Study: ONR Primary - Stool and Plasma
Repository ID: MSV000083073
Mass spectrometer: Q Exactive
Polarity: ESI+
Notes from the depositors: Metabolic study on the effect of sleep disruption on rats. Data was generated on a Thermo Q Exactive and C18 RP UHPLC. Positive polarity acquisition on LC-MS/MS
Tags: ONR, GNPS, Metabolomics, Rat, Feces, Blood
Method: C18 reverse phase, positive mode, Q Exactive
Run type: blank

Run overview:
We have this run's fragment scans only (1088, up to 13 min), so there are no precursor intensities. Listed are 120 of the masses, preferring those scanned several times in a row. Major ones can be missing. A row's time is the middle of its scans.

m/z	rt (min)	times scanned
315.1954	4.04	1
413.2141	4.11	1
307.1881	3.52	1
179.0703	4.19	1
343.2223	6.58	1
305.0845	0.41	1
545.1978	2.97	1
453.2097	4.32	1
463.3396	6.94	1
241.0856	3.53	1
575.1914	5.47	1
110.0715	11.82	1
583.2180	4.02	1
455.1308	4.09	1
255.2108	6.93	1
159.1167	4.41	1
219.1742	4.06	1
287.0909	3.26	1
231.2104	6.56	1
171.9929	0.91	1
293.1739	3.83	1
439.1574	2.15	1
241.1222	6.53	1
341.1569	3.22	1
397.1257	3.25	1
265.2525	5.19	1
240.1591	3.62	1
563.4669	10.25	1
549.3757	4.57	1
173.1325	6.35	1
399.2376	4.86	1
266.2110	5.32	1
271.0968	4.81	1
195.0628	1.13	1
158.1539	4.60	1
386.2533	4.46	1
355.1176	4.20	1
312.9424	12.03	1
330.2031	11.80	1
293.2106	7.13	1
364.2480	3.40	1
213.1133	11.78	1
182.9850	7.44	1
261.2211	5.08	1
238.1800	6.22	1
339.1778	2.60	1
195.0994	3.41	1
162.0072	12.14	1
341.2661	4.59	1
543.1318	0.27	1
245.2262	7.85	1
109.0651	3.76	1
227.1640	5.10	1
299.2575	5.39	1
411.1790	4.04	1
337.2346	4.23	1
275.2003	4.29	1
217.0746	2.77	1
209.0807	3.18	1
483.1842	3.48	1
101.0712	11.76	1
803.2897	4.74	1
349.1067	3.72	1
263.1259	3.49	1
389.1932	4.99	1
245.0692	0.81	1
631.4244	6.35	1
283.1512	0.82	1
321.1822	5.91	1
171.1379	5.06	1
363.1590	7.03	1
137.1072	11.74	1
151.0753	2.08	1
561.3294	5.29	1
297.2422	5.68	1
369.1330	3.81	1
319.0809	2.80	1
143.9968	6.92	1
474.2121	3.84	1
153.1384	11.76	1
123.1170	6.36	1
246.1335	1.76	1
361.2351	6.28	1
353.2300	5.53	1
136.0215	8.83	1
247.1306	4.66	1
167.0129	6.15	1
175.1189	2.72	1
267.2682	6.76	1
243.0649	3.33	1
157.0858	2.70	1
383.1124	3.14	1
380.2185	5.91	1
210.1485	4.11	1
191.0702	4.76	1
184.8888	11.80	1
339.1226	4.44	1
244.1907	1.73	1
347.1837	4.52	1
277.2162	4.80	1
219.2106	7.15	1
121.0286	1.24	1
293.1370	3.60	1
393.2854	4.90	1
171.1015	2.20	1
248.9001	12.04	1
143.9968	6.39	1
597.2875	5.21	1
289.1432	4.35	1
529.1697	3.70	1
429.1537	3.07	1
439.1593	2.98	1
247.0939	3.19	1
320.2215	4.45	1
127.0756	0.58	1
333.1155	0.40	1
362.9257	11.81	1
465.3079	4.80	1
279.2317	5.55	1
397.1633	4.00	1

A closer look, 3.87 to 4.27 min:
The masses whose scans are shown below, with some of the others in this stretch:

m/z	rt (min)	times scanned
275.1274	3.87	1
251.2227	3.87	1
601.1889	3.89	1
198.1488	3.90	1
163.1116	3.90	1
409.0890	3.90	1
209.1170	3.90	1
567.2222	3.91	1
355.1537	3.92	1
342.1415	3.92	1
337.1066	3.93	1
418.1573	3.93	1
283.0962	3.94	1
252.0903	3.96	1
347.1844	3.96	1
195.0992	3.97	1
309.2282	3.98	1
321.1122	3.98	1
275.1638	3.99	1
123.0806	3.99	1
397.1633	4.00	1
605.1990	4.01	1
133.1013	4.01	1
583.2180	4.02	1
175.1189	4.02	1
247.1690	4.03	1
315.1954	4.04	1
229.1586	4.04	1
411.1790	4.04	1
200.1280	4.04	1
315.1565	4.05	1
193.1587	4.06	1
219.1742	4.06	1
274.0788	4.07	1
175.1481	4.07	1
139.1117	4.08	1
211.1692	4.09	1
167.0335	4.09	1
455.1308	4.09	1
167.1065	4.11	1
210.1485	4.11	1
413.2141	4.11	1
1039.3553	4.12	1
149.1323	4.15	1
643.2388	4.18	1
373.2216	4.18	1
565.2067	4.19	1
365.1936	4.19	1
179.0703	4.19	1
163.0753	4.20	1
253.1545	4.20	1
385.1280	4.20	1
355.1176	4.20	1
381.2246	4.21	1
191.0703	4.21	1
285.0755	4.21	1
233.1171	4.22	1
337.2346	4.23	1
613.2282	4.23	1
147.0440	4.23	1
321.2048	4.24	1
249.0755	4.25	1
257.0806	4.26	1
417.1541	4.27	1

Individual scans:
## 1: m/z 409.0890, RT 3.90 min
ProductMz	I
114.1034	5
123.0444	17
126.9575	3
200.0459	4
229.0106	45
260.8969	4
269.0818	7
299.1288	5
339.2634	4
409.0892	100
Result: C20H18NaO8+; most likely C20H18O8 as [M+Na]+. No structure assigned. Estimated probability 0.80.
Annotated peaks:
  m/z 409.0892 C20H18NaO8+ precursor
  m/z 269.0818 C16H13O4+
  m/z 229.0106 C10H6NaO5+
  m/z 123.0444 C7H7O2+
Structure candidates for C20H18O8 [M+Na]+, most likely first:
  Cleomiscosin A, COc1cc(C2Oc3c(OC)cc4ccc(=O)oc4c3OC2CO)ccc1O 0.23
  Cleomiscosin B, COc1cc(C2Oc3c(c(OC)cc4ccc(=O)oc34)OC2CO)ccc1O 0.08
  COc1cc(C2Oc3c(c(CO)cc4ccc(=O)oc34)OC2CO)ccc1O 0.04
  COc1cc(C2Oc3c(CO)cc4ccc(=O)oc4c3OC2CO)ccc1O 0.03
  COc1cc(C2Oc3c(c(OC)cc4ccc(=O)oc34)OC2OC)ccc1O 0.03
  something else 0.59

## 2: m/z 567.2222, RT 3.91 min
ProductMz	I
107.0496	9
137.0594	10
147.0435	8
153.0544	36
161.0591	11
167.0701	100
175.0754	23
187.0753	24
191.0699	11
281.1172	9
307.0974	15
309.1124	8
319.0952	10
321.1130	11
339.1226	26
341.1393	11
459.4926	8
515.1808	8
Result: Tentative composition C31H35O10+. Estimated probability 0.77.
Annotated peaks:
  m/z 341.1393 C20H21O5+
  m/z 339.1226 C20H19O5+
  m/z 321.1130 C20H17O4+
  m/z 309.1124 C19H17O4+
  m/z 307.0974 C19H15O4+
  m/z 281.1172 C18H17O3+
  m/z 191.0699 C11H11O3+
  m/z 187.0753 C12H11O2+
  m/z 175.0754 C11H11O2+
  m/z 167.0701 C9H11O3+
  m/z 161.0591 C10H9O2+
  m/z 153.0544 C8H9O3+
  m/z 147.0435 C9H7O2+
  m/z 137.0594 C8H9O2+
  m/z 107.0496 C7H7O+

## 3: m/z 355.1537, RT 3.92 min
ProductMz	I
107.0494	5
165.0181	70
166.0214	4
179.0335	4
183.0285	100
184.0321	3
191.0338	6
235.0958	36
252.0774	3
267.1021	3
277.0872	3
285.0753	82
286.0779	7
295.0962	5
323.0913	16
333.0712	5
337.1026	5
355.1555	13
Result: C21H23O5+; most likely C21H22O5 as [M+H]+. No structure assigned. Estimated probability 0.82. Class: Flavonoids.
Annotated peaks:
  m/z 355.1555 C21H23O5+ precursor
  m/z 295.0962 C18H15O4+ (C3H8O lost)
  m/z 285.0753 C16H13O5+ (C5H10 lost)
  m/z 191.0338 C10H7O4+
  m/z 183.0285 C8H7O5+
  m/z 179.0335 C9H7O4+
  m/z 165.0181 C8H5O4+
  m/z 107.0494 C7H7O+
Structure candidates for C21H22O5 [M+H]+, most likely first:
  CC(C)=CCCc1c(O)cc(O)c2c1OC(c1ccc(O)cc1)CC2=O 0.44
  CC(C)=CCCc1c(O)cc2c(c1O)C(=O)CC(c1ccc(O)cc1)O2 (in silico) 0.03
  something else 0.53

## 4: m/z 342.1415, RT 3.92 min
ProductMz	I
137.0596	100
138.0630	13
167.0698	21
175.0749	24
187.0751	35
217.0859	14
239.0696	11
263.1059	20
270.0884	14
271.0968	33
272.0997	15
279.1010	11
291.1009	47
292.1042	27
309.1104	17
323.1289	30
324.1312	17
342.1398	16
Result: Tentative composition C20H21O5+. What was isolated is the M+1 isotope of that ion. Estimated probability 0.64.

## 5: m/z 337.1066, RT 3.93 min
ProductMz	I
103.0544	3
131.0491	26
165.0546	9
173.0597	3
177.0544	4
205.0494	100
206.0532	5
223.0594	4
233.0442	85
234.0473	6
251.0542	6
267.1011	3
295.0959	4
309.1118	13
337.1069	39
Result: Composition C20H17O5+; not identified further. Estimated probability 0.97.
Annotated peaks:
  m/z 337.1069 C20H17O5+ precursor
  m/z 309.1118 C19H17O4+ (CO lost)
  m/z 233.0442 C12H9O5+
  m/z 205.0494 C11H9O4+
  m/z 165.0546 C9H9O3+
  m/z 131.0491 C9H7O+

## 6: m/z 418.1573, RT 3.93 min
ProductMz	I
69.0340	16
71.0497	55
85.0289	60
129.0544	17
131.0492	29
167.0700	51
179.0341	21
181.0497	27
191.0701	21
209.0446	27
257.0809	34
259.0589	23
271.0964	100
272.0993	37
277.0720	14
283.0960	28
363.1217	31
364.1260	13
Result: Small ions: 129.0544 C6H9O3+, 85.0289 C4H5O2+, 71.0497 C4H7O+, 69.0340 C4H5O+.

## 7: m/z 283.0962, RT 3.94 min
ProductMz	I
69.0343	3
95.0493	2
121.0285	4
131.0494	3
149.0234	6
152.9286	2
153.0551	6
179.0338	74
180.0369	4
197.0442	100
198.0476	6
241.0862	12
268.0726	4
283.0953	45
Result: C17H15O4+; most likely C17H14O4 as [M+H]+. No structure assigned.

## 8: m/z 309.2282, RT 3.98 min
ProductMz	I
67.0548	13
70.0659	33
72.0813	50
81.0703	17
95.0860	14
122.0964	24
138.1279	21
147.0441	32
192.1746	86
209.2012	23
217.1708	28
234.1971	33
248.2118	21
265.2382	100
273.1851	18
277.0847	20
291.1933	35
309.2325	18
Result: Candidate ion formulas, none certain: C16H29N4O2+ 0.36. Neutral losses: CO2 to 265.2382, C2H5NO2 to 234.1971. Small ions: 138.1279 C9H16N+, 122.0964 C8H12N+, 95.0860 C7H11+, 81.0703 C6H9+, 72.0813 C4H10N+, 67.0548 C5H7+.

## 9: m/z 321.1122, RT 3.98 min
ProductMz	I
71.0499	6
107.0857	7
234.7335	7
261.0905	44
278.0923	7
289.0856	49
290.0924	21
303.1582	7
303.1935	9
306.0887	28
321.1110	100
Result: Composition C20H17O4+; not identified further. Estimated probability 1.00.
Annotated peaks:
  m/z 321.1110 C20H17O4+ precursor
  m/z 306.0887 C19H14O4+•
  m/z 289.0856 C19H13O3+ (CH4O lost)
  m/z 261.0905 C18H13O2+ (C2H4O2 lost)
  m/z 107.0857 C8H11+
  m/z 71.0499 C4H7O+

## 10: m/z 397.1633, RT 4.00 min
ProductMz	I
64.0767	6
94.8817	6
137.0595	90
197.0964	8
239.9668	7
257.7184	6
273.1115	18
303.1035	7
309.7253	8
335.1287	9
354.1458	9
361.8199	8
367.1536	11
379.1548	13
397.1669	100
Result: Candidate ion formulas, none certain: C18H26ClN4O4+ 0.13; C15H29N2O8S+ 0.12. Neutral losses: CH2O to 367.1536.

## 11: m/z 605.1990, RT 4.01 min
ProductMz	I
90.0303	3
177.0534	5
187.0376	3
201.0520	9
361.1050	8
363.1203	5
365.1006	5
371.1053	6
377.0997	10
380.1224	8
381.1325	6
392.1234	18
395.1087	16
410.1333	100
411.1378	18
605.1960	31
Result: C31H34NaO11+; most likely C31H34O11 as [M+Na]+. No structure assigned. Estimated probability 0.99. Class: 2-arylbenzofuran flavonoids.
Annotated peaks:
  m/z 605.1960 C31H34NaO11+ precursor
  m/z 410.1333 C21H23NaO7+•
  m/z 392.1234 C21H21NaO6+•
  m/z 381.1325 C20H22NaO6+
  m/z 377.0997 C20H18NaO6+
  m/z 365.1006 C19H18NaO6+
  m/z 363.1203 C20H20NaO5+
  m/z 361.1050 C20H18NaO5+
  m/z 201.0520 C10H10NaO3+
  m/z 177.0534 C8H10NaO3+
Structure candidates for C31H34O11 [M+Na]+, most likely first:
  COc1cc(C(=O)C(CO)Oc2c(OC)cc(C3Oc4c(OC)cc(C=CCO)cc4C3CO)cc2OC)ccc1O (in silico) 0.18
  something else 0.82

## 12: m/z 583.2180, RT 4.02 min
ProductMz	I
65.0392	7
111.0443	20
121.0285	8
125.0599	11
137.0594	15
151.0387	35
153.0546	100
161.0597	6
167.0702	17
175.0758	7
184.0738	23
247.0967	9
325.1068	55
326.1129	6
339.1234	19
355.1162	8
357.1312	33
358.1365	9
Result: Elutes with scan 11, and the two masses fit one molecule, C31H34O11, as [M+Na]+ there and [M+H]+ here. So this ion is probably C31H35O11+.
Annotated peaks:
  m/z 339.1234 C20H19O5+
  m/z 325.1068 C19H17O5+
  m/z 247.0967 C14H15O4+
  m/z 175.0758 C11H11O2+
  m/z 167.0702 C9H11O3+
  m/z 161.0597 C10H9O2+
  m/z 153.0546 C8H9O3+
  m/z 151.0387 C8H7O3+
  m/z 137.0594 C8H9O2+
  m/z 125.0599 C7H9O2+
  m/z 121.0285 C7H5O2+
  m/z 111.0443 C6H7O2+
  m/z 65.0392 C5H5+

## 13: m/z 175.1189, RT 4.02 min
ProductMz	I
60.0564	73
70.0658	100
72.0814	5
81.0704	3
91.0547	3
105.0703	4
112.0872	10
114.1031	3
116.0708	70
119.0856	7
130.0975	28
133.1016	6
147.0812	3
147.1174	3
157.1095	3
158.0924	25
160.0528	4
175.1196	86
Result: [M+H]+ of C6H14N4O2; best candidate, uncertain: Arginine, NC(N)=NCCCC(N)C(=O)O. Estimated probability 0.69. Class: Carboxylic acids and derivatives.
Annotated peaks:
  m/z 175.1196 C6H15N4O2+ precursor
  m/z 158.0924 C6H12N3O2+ (NH3 lost)
  m/z 130.0975 C5H12N3O+ (CH3NO lost)
  m/z 116.0708 C5H10NO2+ (CH5N3 lost)
  m/z 112.0872 C5H10N3+ (CH5NO2 lost)
  m/z 72.0814 C4H10N+
  m/z 70.0658 C4H8N+
Structure candidates for C6H14N4O2 [M+H]+, most likely first:
  Arginine, NC(N)=NCCCC(N)C(=O)O 0.69
  something else 0.31

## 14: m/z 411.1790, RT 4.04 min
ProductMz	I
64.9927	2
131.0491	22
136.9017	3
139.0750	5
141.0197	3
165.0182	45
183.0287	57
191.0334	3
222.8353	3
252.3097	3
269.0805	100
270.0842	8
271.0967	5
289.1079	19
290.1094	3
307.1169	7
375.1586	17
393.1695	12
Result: Candidate ion formulas, none certain: C18H28N4O5P+ 0.11. Neutral losses: H2O to 393.1695, 2 H2O to 375.1586.

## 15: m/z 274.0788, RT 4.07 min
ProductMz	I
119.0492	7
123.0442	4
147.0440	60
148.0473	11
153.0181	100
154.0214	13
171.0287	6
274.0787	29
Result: Tentatively naringenin, O=C1CC(c2ccc(O)cc2)Oc2cc(O)cc(O)c21 or a related isomer (C15H12O5, [M+H]+). What was isolated is the M+1 isotope of that ion. Estimated probability 0.50.

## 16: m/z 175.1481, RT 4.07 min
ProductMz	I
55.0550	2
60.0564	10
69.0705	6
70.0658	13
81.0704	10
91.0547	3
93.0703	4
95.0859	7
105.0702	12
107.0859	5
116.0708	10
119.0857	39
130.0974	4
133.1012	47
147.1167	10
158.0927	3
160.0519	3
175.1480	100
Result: Neutral losses: C2H4 to 147.1167, C3H6 to 133.1012, C4H8 to 119.0857, C5H8 to 107.0859. Small ions: 147.1167 C11H15+, 133.1012 C10H13+, 119.0857 C9H11+, 107.0859 C8H11+, 105.0702 C8H9+, 95.0859 C7H11+, 93.0703 C7H9+, 91.0547 C7H7+, 81.0704 C6H9+.

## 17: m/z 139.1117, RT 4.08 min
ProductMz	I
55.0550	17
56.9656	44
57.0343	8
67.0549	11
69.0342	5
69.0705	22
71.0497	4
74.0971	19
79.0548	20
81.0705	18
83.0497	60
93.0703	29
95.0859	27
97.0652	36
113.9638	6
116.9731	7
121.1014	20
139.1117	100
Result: C9H15O+; most likely C9H14O as [M+H]+. No structure assigned. Estimated probability 0.71.
Annotated peaks:
  m/z 139.1117 C9H15O+ precursor
  m/z 121.1014 C9H13+ (H2O lost)
  m/z 97.0652 C6H9O+ (C3H6 lost)
  m/z 95.0859 C7H11+ (C2H4O lost)
  m/z 93.0703 C7H9+ (C2H6O lost)
  m/z 83.0497 C5H7O+ (C4H8 lost)
  m/z 81.0705 C6H9+ (C3H6O lost)
  m/z 79.0548 C6H7+ (C3H8O lost)
  m/z 71.0497 C4H7O+ (C5H8 lost)
  m/z 69.0705 C5H9+ (C4H6O lost)
  m/z 69.0342 C4H5O+ (C5H10 lost)
  m/z 67.0549 C5H7+ (C4H8O lost)
  m/z 57.0343 C3H5O+ (C6H10 lost)
  m/z 55.0550 C4H7+ (C5H8O lost)
Structure candidates for C9H14O [M+H]+, most likely first:
  2,4-Nonadienal, CCCCC=CC=CC=O 0.28
  7-methylocta-2,4-dienal, CC(C)CC=CC=CC=O 0.03
  something else 0.69

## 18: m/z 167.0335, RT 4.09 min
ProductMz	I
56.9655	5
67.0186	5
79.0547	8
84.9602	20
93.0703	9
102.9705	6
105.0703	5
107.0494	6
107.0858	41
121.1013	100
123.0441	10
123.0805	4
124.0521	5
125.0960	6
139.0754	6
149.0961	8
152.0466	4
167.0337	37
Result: Tentative composition C8H7O4+. The call may need more than this one scan.

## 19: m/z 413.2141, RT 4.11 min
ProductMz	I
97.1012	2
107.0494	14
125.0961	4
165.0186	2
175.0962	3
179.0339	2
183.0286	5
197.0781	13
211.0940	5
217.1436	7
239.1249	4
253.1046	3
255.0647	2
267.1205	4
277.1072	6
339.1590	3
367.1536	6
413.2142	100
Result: Candidate ion formulas, none certain: C19H34NaO8+ 0.23. Small ions: 125.0961 C8H13O+, 107.0494 C7H7O+, 97.1012 C7H13+.

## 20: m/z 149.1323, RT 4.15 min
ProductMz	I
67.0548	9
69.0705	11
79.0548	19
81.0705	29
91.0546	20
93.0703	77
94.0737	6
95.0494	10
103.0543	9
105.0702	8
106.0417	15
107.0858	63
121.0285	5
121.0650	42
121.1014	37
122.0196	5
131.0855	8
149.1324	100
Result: Composition C11H17+; not identified further. Estimated probability 1.00.
Annotated peaks:
  m/z 149.1324 C11H17+ precursor
  m/z 121.1014 C9H13+ (C2H4 lost)
  m/z 107.0858 C8H11+ (C3H6 lost)
  m/z 105.0702 C8H9+ (C3H8 lost)
  m/z 93.0703 C7H9+ (C4H8 lost)
  m/z 91.0546 C7H7+ (C4H10 lost)
  m/z 81.0705 C6H9+ (C5H8 lost)
  m/z 79.0548 C6H7+ (C5H10 lost)
  m/z 69.0705 C5H9+ (C6H8 lost)
  m/z 67.0548 C5H7+ (C6H10 lost)

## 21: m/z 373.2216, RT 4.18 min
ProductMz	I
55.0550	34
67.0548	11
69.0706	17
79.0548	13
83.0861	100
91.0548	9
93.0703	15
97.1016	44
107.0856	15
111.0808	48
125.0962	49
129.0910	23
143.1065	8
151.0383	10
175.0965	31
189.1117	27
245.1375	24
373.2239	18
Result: Tentative composition C19H33O7+. Estimated probability 0.88.
Annotated peaks:
  m/z 373.2239 C19H33O7+ precursor
  m/z 189.1117 C9H17O4+
  m/z 175.0965 C8H15O4+
  m/z 151.0383 C8H7O3+
  m/z 143.1065 C8H15O2+
  m/z 129.0910 C7H13O2+
  m/z 125.0962 C8H13O+
  m/z 111.0808 C7H11O+
  m/z 107.0856 C8H11+
  m/z 97.1016 C7H13+
  m/z 93.0703 C7H9+
  m/z 91.0548 C7H7+
  m/z 83.0861 C6H11+
  m/z 79.0548 C6H7+
  m/z 69.0706 C5H9+
  m/z 67.0548 C5H7+
  m/z 55.0550 C4H7+

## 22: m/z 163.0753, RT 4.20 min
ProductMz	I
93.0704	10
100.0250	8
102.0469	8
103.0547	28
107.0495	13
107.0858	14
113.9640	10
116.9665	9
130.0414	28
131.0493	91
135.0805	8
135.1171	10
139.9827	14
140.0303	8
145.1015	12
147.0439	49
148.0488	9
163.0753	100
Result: Composition C10H11O2+; not identified further. Estimated probability 1.00.
Annotated peaks:
  m/z 163.0753 C10H11O2+ precursor
  m/z 147.0439 C9H7O2+ (CH4 lost)
  m/z 135.0805 C9H11O+ (CO lost)
  m/z 131.0493 C9H7O+ (CH4O lost)
  m/z 130.0414 C9H6O+•
  m/z 107.0858 C8H11+ (C2O2 lost)
  m/z 107.0495 C7H7O+ (C3H4O lost)
  m/z 103.0547 C8H7+ (C2H4O2 lost)
  m/z 93.0704 C7H9+ (C3H2O2 lost)

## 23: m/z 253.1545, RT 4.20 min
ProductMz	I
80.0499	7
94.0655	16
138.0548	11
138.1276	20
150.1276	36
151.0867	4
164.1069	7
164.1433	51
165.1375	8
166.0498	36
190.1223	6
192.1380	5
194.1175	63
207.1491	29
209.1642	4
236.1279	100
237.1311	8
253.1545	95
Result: C13H21N2O3+; most likely C13H20N2O3 as [M+H]+. No structure assigned. Estimated probability 0.88.
Annotated peaks:
  m/z 253.1545 C13H21N2O3+ precursor
  m/z 236.1279 C13H18NO3+ (NH3 lost)
  m/z 207.1491 C12H19N2O+ (CH2O2 lost)
  m/z 194.1175 C11H16NO2+ (C2H5NO lost)
  m/z 192.1380 C12H18NO+ (CH3NO2 lost)
  m/z 190.1223 C12H16NO+ (CH5NO2 lost)
  m/z 166.0498 C8H8NO3+ (C5H13N lost)
  m/z 164.1433 C11H18N+ (C2H3NO3 lost)
  m/z 164.1069 C10H14NO+ (C3H7NO2 lost)
  m/z 150.1276 C10H16N+
  m/z 138.1276 C9H16N+
  m/z 138.0548 C7H8NO2+
  m/z 94.0655 C6H8N+
  m/z 80.0499 C5H6N+

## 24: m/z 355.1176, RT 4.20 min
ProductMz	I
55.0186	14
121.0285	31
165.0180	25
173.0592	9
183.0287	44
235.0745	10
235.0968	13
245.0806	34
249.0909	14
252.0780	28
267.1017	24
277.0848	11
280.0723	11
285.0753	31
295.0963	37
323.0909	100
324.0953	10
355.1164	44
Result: Tentative composition C20H19O6+. Estimated probability 0.60.
Annotated peaks:
  m/z 355.1164 C20H19O6+ precursor
  m/z 323.0909 C19H15O5+ (CH4O lost)
  m/z 295.0963 C18H15O4+ (C2H4O2 lost)
  m/z 285.0753 C16H13O5+ (C4H6O lost)
  m/z 267.1017 C17H15O3+ (C3H4O3 lost)
  m/z 252.0780 C16H12O3+•
  m/z 249.0909 C17H13O2+
  m/z 245.0806 C14H13O4+
  m/z 235.0968 C13H15O4+
  m/z 183.0287 C8H7O5+
  m/z 173.0592 C11H9O2+
  m/z 165.0180 C8H5O4+
  m/z 121.0285 C7H5O2+
  m/z 55.0186 C3H3O+
Structure candidates for C20H18O6 [M+H]+, most likely first:
  COC1=C(c2ccc(O)cc2)C2(CO2)C(OC)(c2ccc(O)cc2)C1=O 0.07
  3-Hydroxyterphenyllin, COc1cc(-c2ccc(O)cc2)c(OC)c(O)c1-c1ccc(O)c(O)c1 0.07
  COc1cc(C2Oc3c(OC)cc(C=CC=O)cc3C2C=O)ccc1O 0.05
  something else 0.81

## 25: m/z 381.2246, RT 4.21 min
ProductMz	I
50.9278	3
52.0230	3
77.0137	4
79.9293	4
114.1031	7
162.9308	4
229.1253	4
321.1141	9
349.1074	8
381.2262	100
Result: Tentative composition C19H34NaO6+. This ion alone may not settle the call.

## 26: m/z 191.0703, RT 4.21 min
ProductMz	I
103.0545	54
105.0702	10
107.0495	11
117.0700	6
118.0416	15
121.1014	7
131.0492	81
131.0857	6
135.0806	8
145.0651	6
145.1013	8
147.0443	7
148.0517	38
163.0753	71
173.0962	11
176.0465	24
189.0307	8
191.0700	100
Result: Composition C11H11O3+; not identified further. Estimated probability 1.00.
Annotated peaks:
  m/z 191.0700 C11H11O3+ precursor
  m/z 176.0465 C10H8O3+•
  m/z 163.0753 C10H11O2+ (CO lost)
  m/z 148.0517 C9H8O2+•
  m/z 147.0443 C9H7O2+ (C2H4O lost)
  m/z 145.0651 C10H9O+ (CH2O2 lost)
  m/z 135.0806 C9H11O+ (C2O2 lost)
  m/z 131.0492 C9H7O+ (C2H4O2 lost)
  m/z 118.0416 C8H6O+•
  m/z 117.0700 C9H9+ (C2H2O3 lost)
  m/z 107.0495 C7H7O+ (C4H4O2 lost)
  m/z 105.0702 C8H9+ (C3H2O3 lost)
  m/z 103.0545 C8H7+ (C3H4O3 lost)

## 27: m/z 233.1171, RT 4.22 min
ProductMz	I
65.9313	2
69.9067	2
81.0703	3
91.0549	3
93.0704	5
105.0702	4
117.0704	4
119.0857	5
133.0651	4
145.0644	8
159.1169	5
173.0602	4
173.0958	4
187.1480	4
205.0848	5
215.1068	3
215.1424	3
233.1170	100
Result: Composition C14H17O3+; not identified further. Estimated probability 1.00.
Annotated peaks:
  m/z 233.1170 C14H17O3+ precursor
  m/z 215.1068 C14H15O2+ (H2O lost)
  m/z 173.0958 C12H13O+ (C2H4O2 lost)
  m/z 173.0602 C11H9O2+ (C3H8O lost)
  m/z 159.1169 C12H15+ (C2H2O3 lost)
  m/z 145.0644 C10H9O+ (C4H8O2 lost)
  m/z 133.0651 C9H9O+
  m/z 119.0857 C9H11+
  m/z 117.0704 C9H9+
  m/z 105.0702 C8H9+
  m/z 93.0704 C7H9+
  m/z 91.0549 C7H7+
  m/z 81.0703 C6H9+
Structure candidates, most likely first:
  fraxinellone, CC1=C2C(=O)OC(c3ccoc3)C2(C)CCC1 as [M+H]+ 0.06
  bis(prop-2-enyl) cyclohex-4-ene-1,2-dicarboxylate, C=CCOC(=O)C1CC=CCC1C(=O)OCC=C as [M+H-H2O]+ 0.04
  bis(hex-2-ynyl), CCCC#CCOC(=O)C(=O)OCC#CCCC as [M+H-H2O]+ 0.04
  something else 0.86

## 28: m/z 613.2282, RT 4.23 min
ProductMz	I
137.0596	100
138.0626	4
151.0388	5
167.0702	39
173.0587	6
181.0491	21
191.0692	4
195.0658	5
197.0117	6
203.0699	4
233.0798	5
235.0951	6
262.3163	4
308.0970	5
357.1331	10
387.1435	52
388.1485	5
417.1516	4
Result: C32H37O12+; most likely C32H36O12 as [M+H]+. No structure assigned. Estimated probability 0.79. Class: Furanoid lignans.
Annotated peaks:
  m/z 387.1435 C21H23O7+
  m/z 357.1331 C20H21O6+
  m/z 195.0658 C10H11O4+
  m/z 181.0491 C9H9O4+
  m/z 167.0702 C9H11O3+
  m/z 151.0388 C8H7O3+
  m/z 137.0596 C8H9O2+

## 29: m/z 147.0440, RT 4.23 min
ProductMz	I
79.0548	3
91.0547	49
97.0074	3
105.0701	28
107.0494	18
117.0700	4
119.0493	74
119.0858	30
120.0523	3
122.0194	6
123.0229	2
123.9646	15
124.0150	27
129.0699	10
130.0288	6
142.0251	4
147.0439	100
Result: Composition C9H7O2+; not identified further. This scan alone may not settle the call. Estimated probability 0.98.
Annotated peaks:
  m/z 147.0439 C9H7O2+ precursor
  m/z 119.0493 C8H7O+ (CO lost)
  m/z 91.0547 C7H7+ (C2O2 lost)

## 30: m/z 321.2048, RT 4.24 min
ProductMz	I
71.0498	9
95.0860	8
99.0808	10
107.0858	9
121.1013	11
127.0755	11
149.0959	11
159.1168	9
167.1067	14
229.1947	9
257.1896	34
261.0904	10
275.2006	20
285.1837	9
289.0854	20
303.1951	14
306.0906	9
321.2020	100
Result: Neutral losses: H2O to 303.1951, 2 H2O to 285.1837, CH2O2 to 275.2006, CH2O2 + H2O to 257.1896. Small ions: 159.1168 C12H15+, 149.0959 C10H13O+, 127.0755 C7H11O2+, 121.1013 C9H13+, 107.0858 C8H11+, 99.0808 C6H11O+, 95.0860 C7H11+.

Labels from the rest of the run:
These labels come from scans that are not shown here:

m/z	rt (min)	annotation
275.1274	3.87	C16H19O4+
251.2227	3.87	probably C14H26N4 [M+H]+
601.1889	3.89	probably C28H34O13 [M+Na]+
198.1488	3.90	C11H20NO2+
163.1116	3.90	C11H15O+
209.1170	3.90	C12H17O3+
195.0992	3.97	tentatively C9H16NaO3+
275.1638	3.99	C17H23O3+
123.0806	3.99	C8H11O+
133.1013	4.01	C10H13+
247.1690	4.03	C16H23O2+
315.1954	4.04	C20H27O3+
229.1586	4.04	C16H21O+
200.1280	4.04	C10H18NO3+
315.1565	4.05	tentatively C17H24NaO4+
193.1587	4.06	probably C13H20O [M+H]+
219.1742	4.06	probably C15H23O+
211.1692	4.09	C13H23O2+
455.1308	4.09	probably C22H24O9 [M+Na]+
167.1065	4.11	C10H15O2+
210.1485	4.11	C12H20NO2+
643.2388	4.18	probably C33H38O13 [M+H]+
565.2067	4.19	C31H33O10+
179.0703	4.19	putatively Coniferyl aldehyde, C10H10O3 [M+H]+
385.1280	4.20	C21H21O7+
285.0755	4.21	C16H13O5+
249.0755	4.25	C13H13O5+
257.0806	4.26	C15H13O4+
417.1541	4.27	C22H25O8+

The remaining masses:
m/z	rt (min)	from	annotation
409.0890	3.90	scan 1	probably C20H18O8 [M+Na]+
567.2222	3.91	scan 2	tentatively C31H35O10+
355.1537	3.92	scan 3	probably C21H22O5 [M+H]+
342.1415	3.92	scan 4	perhaps an isotope peak of C20H21O5+
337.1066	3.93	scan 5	C20H17O5+
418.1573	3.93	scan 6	unknown
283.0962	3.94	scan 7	probably C17H14O4 [M+H]+
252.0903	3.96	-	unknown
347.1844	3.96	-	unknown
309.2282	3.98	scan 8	unknown
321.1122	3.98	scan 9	C20H17O4+
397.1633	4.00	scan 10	unknown
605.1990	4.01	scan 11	probably C31H34O11 [M+Na]+
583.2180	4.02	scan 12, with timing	probably [M+H]+ of the molecule that gives 605.1990 (C31H34O11)
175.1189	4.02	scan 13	tentatively Arginine, C6H14N4O2 [M+H]+
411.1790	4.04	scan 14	unknown
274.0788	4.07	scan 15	perhaps an isotope peak of C15H13O5+
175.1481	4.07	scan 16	unknown
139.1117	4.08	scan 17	probably C9H14O [M+H]+
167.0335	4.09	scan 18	tentatively C8H7O4+
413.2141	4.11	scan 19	unknown
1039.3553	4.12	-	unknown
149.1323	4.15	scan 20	C11H17+
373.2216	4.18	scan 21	tentatively C19H33O7+
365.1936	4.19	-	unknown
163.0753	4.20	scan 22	C10H11O2+
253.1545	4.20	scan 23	probably C13H20N2O3 [M+H]+
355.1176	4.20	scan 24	tentatively C20H19O6+
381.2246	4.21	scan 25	tentatively C19H34NaO6+
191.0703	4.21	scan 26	C11H11O3+
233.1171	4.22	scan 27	C14H17O3+
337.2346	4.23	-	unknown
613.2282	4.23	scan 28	probably C32H36O12 [M+H]+
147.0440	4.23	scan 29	probably C9H7O2+
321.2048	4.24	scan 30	unknown

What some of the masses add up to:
- At 4.01 min, 2 masses probably come from one molecule, C31H34O11: 605.1990 [M+Na]+ and 583.2180 [M+H]+.